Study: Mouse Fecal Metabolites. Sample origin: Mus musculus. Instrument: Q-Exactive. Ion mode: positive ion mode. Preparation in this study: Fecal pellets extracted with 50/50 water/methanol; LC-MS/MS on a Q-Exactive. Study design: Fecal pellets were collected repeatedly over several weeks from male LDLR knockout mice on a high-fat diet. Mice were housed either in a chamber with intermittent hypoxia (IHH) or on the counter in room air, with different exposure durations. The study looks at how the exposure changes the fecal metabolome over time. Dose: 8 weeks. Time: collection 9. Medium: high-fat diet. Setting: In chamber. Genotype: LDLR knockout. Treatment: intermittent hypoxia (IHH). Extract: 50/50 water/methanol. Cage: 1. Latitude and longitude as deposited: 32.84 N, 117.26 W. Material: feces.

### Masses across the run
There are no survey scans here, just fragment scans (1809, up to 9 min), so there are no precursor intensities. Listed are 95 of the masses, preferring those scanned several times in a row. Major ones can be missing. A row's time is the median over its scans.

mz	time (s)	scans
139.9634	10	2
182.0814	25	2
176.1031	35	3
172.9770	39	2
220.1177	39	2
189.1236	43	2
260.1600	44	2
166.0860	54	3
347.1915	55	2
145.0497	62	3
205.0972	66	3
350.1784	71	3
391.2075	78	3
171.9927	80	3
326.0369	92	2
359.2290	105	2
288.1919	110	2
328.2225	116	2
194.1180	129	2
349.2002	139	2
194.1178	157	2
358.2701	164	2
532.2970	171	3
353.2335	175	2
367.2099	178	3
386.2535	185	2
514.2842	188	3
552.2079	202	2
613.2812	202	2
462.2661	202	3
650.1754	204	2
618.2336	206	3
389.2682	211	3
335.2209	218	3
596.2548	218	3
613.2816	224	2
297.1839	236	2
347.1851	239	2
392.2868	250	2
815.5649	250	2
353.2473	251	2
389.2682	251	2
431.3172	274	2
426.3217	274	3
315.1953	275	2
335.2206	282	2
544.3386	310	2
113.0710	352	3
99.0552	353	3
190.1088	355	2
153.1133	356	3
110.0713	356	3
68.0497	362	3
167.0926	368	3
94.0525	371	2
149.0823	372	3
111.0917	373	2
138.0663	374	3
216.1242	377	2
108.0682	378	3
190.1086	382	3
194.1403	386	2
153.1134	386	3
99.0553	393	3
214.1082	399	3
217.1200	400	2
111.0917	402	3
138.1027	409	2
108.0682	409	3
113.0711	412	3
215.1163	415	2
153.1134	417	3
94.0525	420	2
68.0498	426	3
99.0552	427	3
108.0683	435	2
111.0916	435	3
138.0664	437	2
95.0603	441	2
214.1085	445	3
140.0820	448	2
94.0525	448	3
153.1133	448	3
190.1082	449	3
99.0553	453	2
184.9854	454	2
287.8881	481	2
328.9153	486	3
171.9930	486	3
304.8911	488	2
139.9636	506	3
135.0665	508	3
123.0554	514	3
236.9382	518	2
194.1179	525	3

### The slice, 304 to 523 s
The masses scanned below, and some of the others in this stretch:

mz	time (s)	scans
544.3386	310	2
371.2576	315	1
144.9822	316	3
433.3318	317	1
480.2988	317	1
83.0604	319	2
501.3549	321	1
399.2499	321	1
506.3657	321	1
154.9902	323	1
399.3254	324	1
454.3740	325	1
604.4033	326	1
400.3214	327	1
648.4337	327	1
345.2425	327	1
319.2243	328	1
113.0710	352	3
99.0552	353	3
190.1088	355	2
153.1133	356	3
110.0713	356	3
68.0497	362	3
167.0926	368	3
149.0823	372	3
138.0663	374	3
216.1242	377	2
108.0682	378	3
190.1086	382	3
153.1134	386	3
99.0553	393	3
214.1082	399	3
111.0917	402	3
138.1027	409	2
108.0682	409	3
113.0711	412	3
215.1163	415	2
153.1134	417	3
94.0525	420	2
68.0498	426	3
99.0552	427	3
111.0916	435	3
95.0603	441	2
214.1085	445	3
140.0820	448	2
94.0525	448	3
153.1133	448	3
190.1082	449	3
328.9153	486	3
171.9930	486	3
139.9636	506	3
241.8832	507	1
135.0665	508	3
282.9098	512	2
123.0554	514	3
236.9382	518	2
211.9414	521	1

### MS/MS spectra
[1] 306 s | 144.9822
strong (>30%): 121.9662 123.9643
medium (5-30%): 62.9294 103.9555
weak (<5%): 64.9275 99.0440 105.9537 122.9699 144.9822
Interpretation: Likely inorganic or metal-containing ion. (p = 0.80)

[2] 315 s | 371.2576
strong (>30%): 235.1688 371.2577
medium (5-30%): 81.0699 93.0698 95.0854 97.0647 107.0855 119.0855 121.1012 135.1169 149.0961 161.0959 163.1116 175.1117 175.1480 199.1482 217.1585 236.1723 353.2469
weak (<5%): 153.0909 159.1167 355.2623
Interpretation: [M+H]+ of C24H34O3, probably 3-oxochola-4,6-dien-24-oate, CC(CCC(=O)O)C1CCC2C3C=CC4=CC(=O)CCC4(C)C3CCC12C. (p = 0.86). Likely class: Steroids and steroid derivatives.
Ranked candidates for C24H34O3 [M+H]+: 3-oxochola-4,6-dien-24-oate, CC(CCC(=O)O)C1CCC2C3C=CC4=CC(=O)CCC4(C)C3CCC12C 86%; C=CCC1CC2=CC(=O)CCC2(C)C2CCC3(C)C(CC(=O)O)CCC3C12 3%; something else 11%
Peak formulas, by exact mass: m/z 81.0699 C6H9+; m/z 93.0698 C7H9+; m/z 95.0854 C7H11+; m/z 97.0647 C6H9O+; m/z 107.0855 C8H11+; m/z 119.0855 C9H11+; m/z 121.1012 C9H13+; m/z 135.1169 C10H15+; m/z 149.0961 C10H13O+; m/z 153.0909 C9H13O2+; m/z 159.1167 C12H15+; m/z 161.0959 C11H13O+; m/z 163.1116 C11H15O+; m/z 175.1117 C12H15O+; m/z 175.1480 C13H19+; m/z 199.1482 C15H19+; m/z 217.1585 C15H21O+; m/z 235.1688 C15H23O2+; m/z 353.2469 C24H33O2+ loss of H2O; m/z 371.2577 C24H35O3+ (precursor)

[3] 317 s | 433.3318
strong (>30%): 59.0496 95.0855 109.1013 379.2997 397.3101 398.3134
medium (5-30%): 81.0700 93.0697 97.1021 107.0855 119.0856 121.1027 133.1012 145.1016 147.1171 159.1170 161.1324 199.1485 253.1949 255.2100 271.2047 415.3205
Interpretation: Composition C27H45O4+; not identified further. (p = 1.00). Likely class: Steroids and steroid derivatives.
Ranked candidates: 3beta,4beta-dihydroxycholest-5-en-26-oate, CC(CCCC(C)C1CCC2C3CC=C4C(O)C(O)CCC4(C)C3CCC12C)C(=O)O as [M+H]+ 5%; trihydroxycholestanoic acid, CC(CCCC(C)C1CCC2C3C(O)CC4CC(O)CCC4(C)C3CC(O)C12C)C(=O)O as [M+H-H2O]+ 4%; CC(CCCC(C)C1CC(O)C2C3C(O)CC4CC(O)CCC4(C)C3CCC12C)C(=O)O as [M+H-H2O]+ 3%; CC(CCCC(C)C1C(O)CC2C3C(O)CC4CC(O)CCC4(C)C3CCC21C)C(=O)O as [M+H-H2O]+ 3%; something else 85%
Peak formulas, by exact mass: m/z 59.0496 C3H7O+; m/z 81.0700 C6H9+; m/z 93.0697 C7H9+; m/z 95.0855 C7H11+; m/z 97.1021 C7H13+; m/z 107.0855 C8H11+; m/z 109.1013 C8H13+; m/z 119.0856 C9H11+; m/z 133.1012 C10H13+; m/z 145.1016 C11H13+; m/z 147.1171 C11H15+; m/z 159.1170 C12H15+; m/z 161.1324 C12H17+; m/z 199.1485 C15H19+; m/z 255.2100 C19H27+; m/z 271.2047 C19H27O+; m/z 379.2997 C27H39O+ loss of 3 H2O; m/z 397.3101 C27H41O2+ loss of 2 H2O; m/z 415.3205 C27H43O3+ loss of H2O

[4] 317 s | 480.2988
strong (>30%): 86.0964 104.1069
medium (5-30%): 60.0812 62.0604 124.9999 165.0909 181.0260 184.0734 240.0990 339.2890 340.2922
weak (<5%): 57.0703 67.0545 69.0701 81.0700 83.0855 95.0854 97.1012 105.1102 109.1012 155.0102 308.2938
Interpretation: Low-mass fragments fit 104.1069 C5H14NO+, 86.0964 C5H12N+, 62.0604 C2H8NO+, 60.0812 C3H10N+.

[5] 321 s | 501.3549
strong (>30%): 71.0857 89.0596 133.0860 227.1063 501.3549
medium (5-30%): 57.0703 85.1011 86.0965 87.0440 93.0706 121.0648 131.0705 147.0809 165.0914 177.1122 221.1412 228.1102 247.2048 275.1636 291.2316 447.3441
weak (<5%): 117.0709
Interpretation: Low-mass fragments fit 117.0709 C9H9+, 93.0706 C7H9+, 89.0596 C4H9O2+, 87.0440 C4H7O2+, 86.0965 C5H12N+, 85.1011 C6H13+, 71.0857 C5H11+, 57.0703 C4H9+.

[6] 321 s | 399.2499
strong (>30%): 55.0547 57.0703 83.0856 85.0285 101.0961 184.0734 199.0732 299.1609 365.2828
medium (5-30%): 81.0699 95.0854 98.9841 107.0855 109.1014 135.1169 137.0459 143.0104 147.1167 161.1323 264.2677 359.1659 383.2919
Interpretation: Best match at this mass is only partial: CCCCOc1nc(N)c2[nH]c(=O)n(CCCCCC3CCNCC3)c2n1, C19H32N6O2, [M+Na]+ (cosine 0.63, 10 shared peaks). Low-mass fragments fit 161.1323 C12H17+, 147.1167 C11H15+, 135.1169 C10H15+, 109.1014 C8H13+, 107.0855 C8H11+, 95.0854 C7H11+, 85.0285 C4H5O2+, 83.0856 C6H11+, 81.0699 C6H9+, 57.0703 C4H9+, 55.0547 C4H7+.

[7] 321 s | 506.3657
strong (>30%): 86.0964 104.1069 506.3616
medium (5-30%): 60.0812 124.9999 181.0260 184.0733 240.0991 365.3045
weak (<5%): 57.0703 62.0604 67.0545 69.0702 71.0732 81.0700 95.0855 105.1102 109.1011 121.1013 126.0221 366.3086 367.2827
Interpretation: Low-mass fragments fit 104.1069 C5H14NO+, 86.0964 C5H12N+, 60.0812 C3H10N+.

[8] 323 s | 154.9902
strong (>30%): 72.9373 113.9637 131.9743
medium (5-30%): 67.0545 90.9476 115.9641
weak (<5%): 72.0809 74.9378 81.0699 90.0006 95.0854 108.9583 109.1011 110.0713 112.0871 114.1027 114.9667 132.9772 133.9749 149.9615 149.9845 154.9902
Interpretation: Likely inorganic or metal-containing ion. (p = 0.80)

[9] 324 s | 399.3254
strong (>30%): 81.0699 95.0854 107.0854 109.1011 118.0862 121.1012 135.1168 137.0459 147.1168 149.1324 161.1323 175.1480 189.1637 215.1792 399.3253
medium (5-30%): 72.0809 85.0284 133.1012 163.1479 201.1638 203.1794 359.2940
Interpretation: Ion C27H43O2+, likely [M+H-2H2O]+ of C27H46O4; structure open. (p = 0.73). Likely class: Steroids and steroid derivatives.
Ranked candidates: 3beta,7beta-Dihydroxy-5beta-cholestan-26-oic acid, CC(CCCC(C)C1CCC2C3C(O)CC4CC(O)CCC4(C)C3CCC12C)C(=O)O as [M+H-2H2O]+ 21%; 3-hydroxy-5-cholestenoic acid, CC(CCCC(C)C1CCC2C3CC=C4CC(O)CCC4(C)C3CCC12C)C(=O)O as [M+H-H2O]+ 20%; something else 59%
Peak formulas, by exact mass: m/z 81.0699 C6H9+; m/z 85.0284 C4H5O2+; m/z 95.0854 C7H11+; m/z 107.0854 C8H11+; m/z 109.1011 C8H13+; m/z 121.1012 C9H13+; m/z 133.1012 C10H13+; m/z 135.1168 C10H15+; m/z 147.1168 C11H15+; m/z 149.1324 C11H17+; m/z 161.1323 C12H17+; m/z 163.1479 C12H19+; m/z 175.1480 C13H19+; m/z 189.1637 C14H21+; m/z 201.1638 C15H21+; m/z 203.1794 C15H23+; m/z 215.1792 C16H23+; m/z 359.2940 C24H39O2+ loss of C3H4; m/z 399.3253 C27H43O2+ (precursor)

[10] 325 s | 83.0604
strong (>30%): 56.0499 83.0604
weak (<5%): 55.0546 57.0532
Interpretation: Ion C4H7N2+, likely [M+H]+ of C4H6N2; structure open. (p = 0.83).
Ranked candidates for C4H6N2 [M+H]+: Fomepizole, Cc1cn[nH]c1 29%; 4-methylimidazole, Cc1cnc[nH]1 8%; 1-Methylimidazole, Cn1ccnc1 8%; 2-Methylimidazole, Cc1ncc[nH]1 4%; something else 51%
Peak formulas, by exact mass: m/z 56.0499 C3H6N+ loss of HCN; m/z 83.0604 C4H7N2+ (precursor)

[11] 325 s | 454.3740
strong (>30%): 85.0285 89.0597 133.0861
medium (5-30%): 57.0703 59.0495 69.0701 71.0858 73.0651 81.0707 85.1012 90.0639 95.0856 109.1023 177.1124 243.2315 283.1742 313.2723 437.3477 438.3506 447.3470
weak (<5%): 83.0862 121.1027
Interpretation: [M+NH4]+ of C23H48O7; a weak lead is CCCCCCCCCCCOCCOCCOCCOCCOCCOCCO or something close to it. (p = 0.61).
Peak formulas, by exact mass: m/z 57.0703 C4H9+; m/z 59.0495 C3H7O+; m/z 69.0701 C5H9+; m/z 71.0858 C5H11+; m/z 73.0651 C4H9O+; m/z 81.0707 C6H9+; m/z 83.0862 C6H11+; m/z 85.0285 C4H5O2+; m/z 85.1012 C6H13+; m/z 89.0597 C4H9O2+; m/z 95.0856 C7H11+; m/z 133.0861 C6H13O3+; m/z 177.1124 C8H17O4+; m/z 243.2315 C15H31O2+; m/z 283.1742 C12H27O7+; m/z 437.3477 C23H49O7+ loss of NH3

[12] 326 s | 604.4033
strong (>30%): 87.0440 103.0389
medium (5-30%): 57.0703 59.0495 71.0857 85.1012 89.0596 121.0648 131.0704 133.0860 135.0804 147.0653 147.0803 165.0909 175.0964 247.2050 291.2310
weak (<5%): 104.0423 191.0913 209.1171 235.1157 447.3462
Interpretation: [M+NH4]+ of C31H54O10; a weak lead is CCCCCCCCCc1ccc(OCCOCCOCCOCCOCCOCCOCCOCC(=O)O)cc1 or something close to it. (p = 0.52). Likely class: Phenol ethers.
Ranked candidates for C31H54O10 [M+NH4]+: CCCCCCCCCc1ccc(OCCOCCOCCOCCOCCOCCOCCOCC(=O)O)cc1 39%; CCC(C)CCC(CC)c1ccc(OCCOCCOCCOCCOCCOCCOCCOCC(=O)O)cc1 5%; CCCCCCC(C)(C)c1ccc(OCCOCCOCCOCCOCCOCCOCCOCC(=O)O)cc1 (in silico) 3%; something else 53%
Peak formulas, by exact mass: m/z 57.0703 C4H9+; m/z 59.0495 C3H7O+; m/z 71.0857 C5H11+; m/z 85.1012 C6H13+; m/z 87.0440 C4H7O2+; m/z 89.0596 C4H9O2+; m/z 103.0389 C4H7O3+; m/z 121.0648 C8H9O+; m/z 131.0704 C6H11O3+; m/z 133.0860 C6H13O3+; m/z 135.0804 C9H11O+; m/z 147.0653 C6H11O4+; m/z 147.0803 C10H11O+; m/z 165.0909 C10H13O2+; m/z 175.0964 C8H15O4+; m/z 191.0913 C8H15O5+; m/z 209.1171 C12H17O3+; m/z 247.2050 C17H27O+; m/z 291.2310 C19H31O2+; m/z 447.3462 C28H47O4+

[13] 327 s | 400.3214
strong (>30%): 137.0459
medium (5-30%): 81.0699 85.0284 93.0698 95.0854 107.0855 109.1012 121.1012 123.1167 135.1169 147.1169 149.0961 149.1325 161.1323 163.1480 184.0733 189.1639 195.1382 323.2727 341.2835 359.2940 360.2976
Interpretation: Best ion formula, uncertain: C26H42NO2+. (p = 0.58).
Peak formulas, by exact mass: m/z 81.0699 C6H9+; m/z 85.0284 C4H5O2+; m/z 93.0698 C7H9+; m/z 95.0854 C7H11+; m/z 107.0855 C8H11+; m/z 109.1012 C8H13+; m/z 121.1012 C9H13+; m/z 123.1167 C9H15+; m/z 135.1169 C10H15+; m/z 137.0459 C7H7NO2+•; m/z 147.1169 C11H15+; m/z 149.0961 C10H13O+; m/z 149.1325 C11H17+; m/z 161.1323 C12H17+; m/z 163.1480 C12H19+; m/z 189.1639 C14H21+; m/z 195.1382 C12H19O2+; m/z 323.2727 C24H35+ loss of C2H7NO2; m/z 341.2835 C24H37O+ loss of C2H5NO; m/z 359.2940 C24H39O2+ loss of C2H3N

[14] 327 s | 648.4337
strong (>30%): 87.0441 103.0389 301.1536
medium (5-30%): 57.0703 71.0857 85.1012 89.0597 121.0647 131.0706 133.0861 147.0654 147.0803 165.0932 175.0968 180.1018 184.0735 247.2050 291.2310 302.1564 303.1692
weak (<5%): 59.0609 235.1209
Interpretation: Composition C33H62NO11+; not identified further. This scan alone may not settle the call. (p = 0.91).
Peak formulas, by exact mass: m/z 57.0703 C4H9+; m/z 71.0857 C5H11+; m/z 85.1012 C6H13+; m/z 87.0441 C4H7O2+; m/z 89.0597 C4H9O2+; m/z 103.0389 C4H7O3+; m/z 121.0647 C8H9O+; m/z 131.0706 C6H11O3+; m/z 133.0861 C6H13O3+; m/z 147.0654 C6H11O4+; m/z 147.0803 C10H11O+; m/z 175.0968 C8H15O4+; m/z 180.1018 C10H14NO2+; m/z 247.2050 C17H27O+; m/z 291.2310 C19H31O2+; m/z 301.1536 C14H23NO6+•

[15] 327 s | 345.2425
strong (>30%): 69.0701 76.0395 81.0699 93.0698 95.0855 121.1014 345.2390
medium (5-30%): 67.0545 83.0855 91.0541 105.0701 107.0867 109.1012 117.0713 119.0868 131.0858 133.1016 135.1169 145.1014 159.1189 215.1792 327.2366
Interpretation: Low-mass fragments fit 145.1014 C11H13+, 135.1169 C10H15+, 133.1016 C10H13+, 131.0858 C10H11+, 121.1014 C9H13+, 109.1012 C8H13+, 105.0701 C8H9+, 95.0855 C7H11+, 93.0698 C7H9+, 91.0541 C7H7+, 83.0855 C6H11+, 81.0699 C6H9+, 76.0395 C2H6NO2+, 69.0701 C5H9+, 67.0545 C5H7+.

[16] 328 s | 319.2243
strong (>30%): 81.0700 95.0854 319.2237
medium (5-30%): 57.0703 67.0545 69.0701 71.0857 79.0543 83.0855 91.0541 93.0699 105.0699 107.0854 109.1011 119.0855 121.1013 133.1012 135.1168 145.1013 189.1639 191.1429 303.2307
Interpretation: Ion C18H32NaO3+, likely [M+Na]+ of C18H32O3; structure open. (p = 0.77).
Peak formulas, by exact mass: m/z 57.0703 C4H9+; m/z 67.0545 C5H7+; m/z 69.0701 C5H9+; m/z 71.0857 C5H11+; m/z 79.0543 C6H7+; m/z 81.0700 C6H9+; m/z 83.0855 C6H11+; m/z 91.0541 C7H7+; m/z 93.0699 C7H9+; m/z 95.0854 C7H11+; m/z 105.0699 C8H9+; m/z 107.0854 C8H11+; m/z 109.1011 C8H13+; m/z 119.0855 C9H11+; m/z 121.1013 C9H13+; m/z 133.1012 C10H13+; m/z 135.1168 C10H15+; m/z 145.1013 C11H13+; m/z 189.1639 C14H21+; m/z 191.1429 C13H19O+; m/z 319.2237 C18H32NaO3+ (precursor)

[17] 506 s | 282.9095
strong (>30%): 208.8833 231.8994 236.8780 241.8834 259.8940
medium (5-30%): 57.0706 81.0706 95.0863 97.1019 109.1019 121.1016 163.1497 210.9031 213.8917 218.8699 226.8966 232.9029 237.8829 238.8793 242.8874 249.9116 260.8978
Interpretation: Likely inorganic or metal-containing ion. (p = 0.80)

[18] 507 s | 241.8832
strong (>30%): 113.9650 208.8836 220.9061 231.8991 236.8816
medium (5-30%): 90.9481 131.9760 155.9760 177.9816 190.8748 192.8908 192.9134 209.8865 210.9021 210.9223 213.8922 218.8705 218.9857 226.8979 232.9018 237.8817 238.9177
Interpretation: Likely inorganic or metal-containing ion. (p = 0.80)

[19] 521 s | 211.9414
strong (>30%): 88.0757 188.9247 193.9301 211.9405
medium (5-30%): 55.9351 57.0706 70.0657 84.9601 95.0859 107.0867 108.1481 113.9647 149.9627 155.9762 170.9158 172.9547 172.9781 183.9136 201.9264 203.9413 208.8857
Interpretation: Best ion formula, uncertain: C3H3NO6PS+.

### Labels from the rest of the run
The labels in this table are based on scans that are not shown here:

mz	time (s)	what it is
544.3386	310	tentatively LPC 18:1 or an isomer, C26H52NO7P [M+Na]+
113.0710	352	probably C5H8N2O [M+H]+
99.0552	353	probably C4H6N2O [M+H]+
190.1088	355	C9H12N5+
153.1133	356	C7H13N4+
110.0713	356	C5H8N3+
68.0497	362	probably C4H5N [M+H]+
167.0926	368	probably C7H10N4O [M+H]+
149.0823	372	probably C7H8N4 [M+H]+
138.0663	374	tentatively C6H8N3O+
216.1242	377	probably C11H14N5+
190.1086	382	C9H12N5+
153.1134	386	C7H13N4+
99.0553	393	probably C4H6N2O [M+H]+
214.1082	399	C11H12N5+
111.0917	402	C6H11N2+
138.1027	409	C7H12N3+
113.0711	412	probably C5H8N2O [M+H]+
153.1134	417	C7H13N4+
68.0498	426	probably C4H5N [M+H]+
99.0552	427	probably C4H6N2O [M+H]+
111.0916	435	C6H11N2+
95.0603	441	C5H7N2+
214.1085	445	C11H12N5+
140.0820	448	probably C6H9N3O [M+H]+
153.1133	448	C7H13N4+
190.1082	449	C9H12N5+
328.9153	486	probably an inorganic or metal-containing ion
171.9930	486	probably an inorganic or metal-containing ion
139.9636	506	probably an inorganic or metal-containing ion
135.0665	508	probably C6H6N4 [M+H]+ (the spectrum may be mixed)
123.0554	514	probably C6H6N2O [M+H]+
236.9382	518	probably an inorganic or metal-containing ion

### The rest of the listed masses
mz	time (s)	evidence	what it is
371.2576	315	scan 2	likely 3-oxochola-4,6-dien-24-oate, C24H34O3 [M+H]+
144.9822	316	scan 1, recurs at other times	probably an inorganic or metal-containing ion (perhaps background, or a peak's tail)
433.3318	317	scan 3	C27H45O4+
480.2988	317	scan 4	unknown
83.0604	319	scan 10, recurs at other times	probably C4H6N2 [M+H]+ (perhaps background, or a peak's tail)
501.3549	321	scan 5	unknown
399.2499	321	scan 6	unknown
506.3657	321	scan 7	unknown
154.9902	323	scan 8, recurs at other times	probably an inorganic or metal-containing ion (perhaps background, or a peak's tail)
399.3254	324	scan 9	probably C27H46O4 [M+H-2H2O]+
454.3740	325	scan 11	tentatively CCCCCCCCCCCOCCOCCOCCOCCOCCOCCO or an isomer, C23H48O7 [M+NH4]+, usually a lab contaminant
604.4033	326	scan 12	tentatively CCCCCCCCCc1ccc(OCCOCCOCCOCCOCCOCCOCCOCC(=O)O)cc1 or an isomer, C31H54O10 [M+NH4]+, usually a lab contaminant
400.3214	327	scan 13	tentatively C26H42NO2+
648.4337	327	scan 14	probably C33H62NO11+
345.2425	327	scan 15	unknown
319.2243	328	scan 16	probably C18H32O3 [M+Na]+
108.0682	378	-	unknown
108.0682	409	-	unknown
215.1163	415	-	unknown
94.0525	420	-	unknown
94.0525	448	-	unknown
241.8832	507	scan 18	probably an inorganic or metal-containing ion
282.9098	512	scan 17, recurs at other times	probably an inorganic or metal-containing ion (perhaps background, or a peak's tail)
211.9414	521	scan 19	tentatively C3H3NO6PS+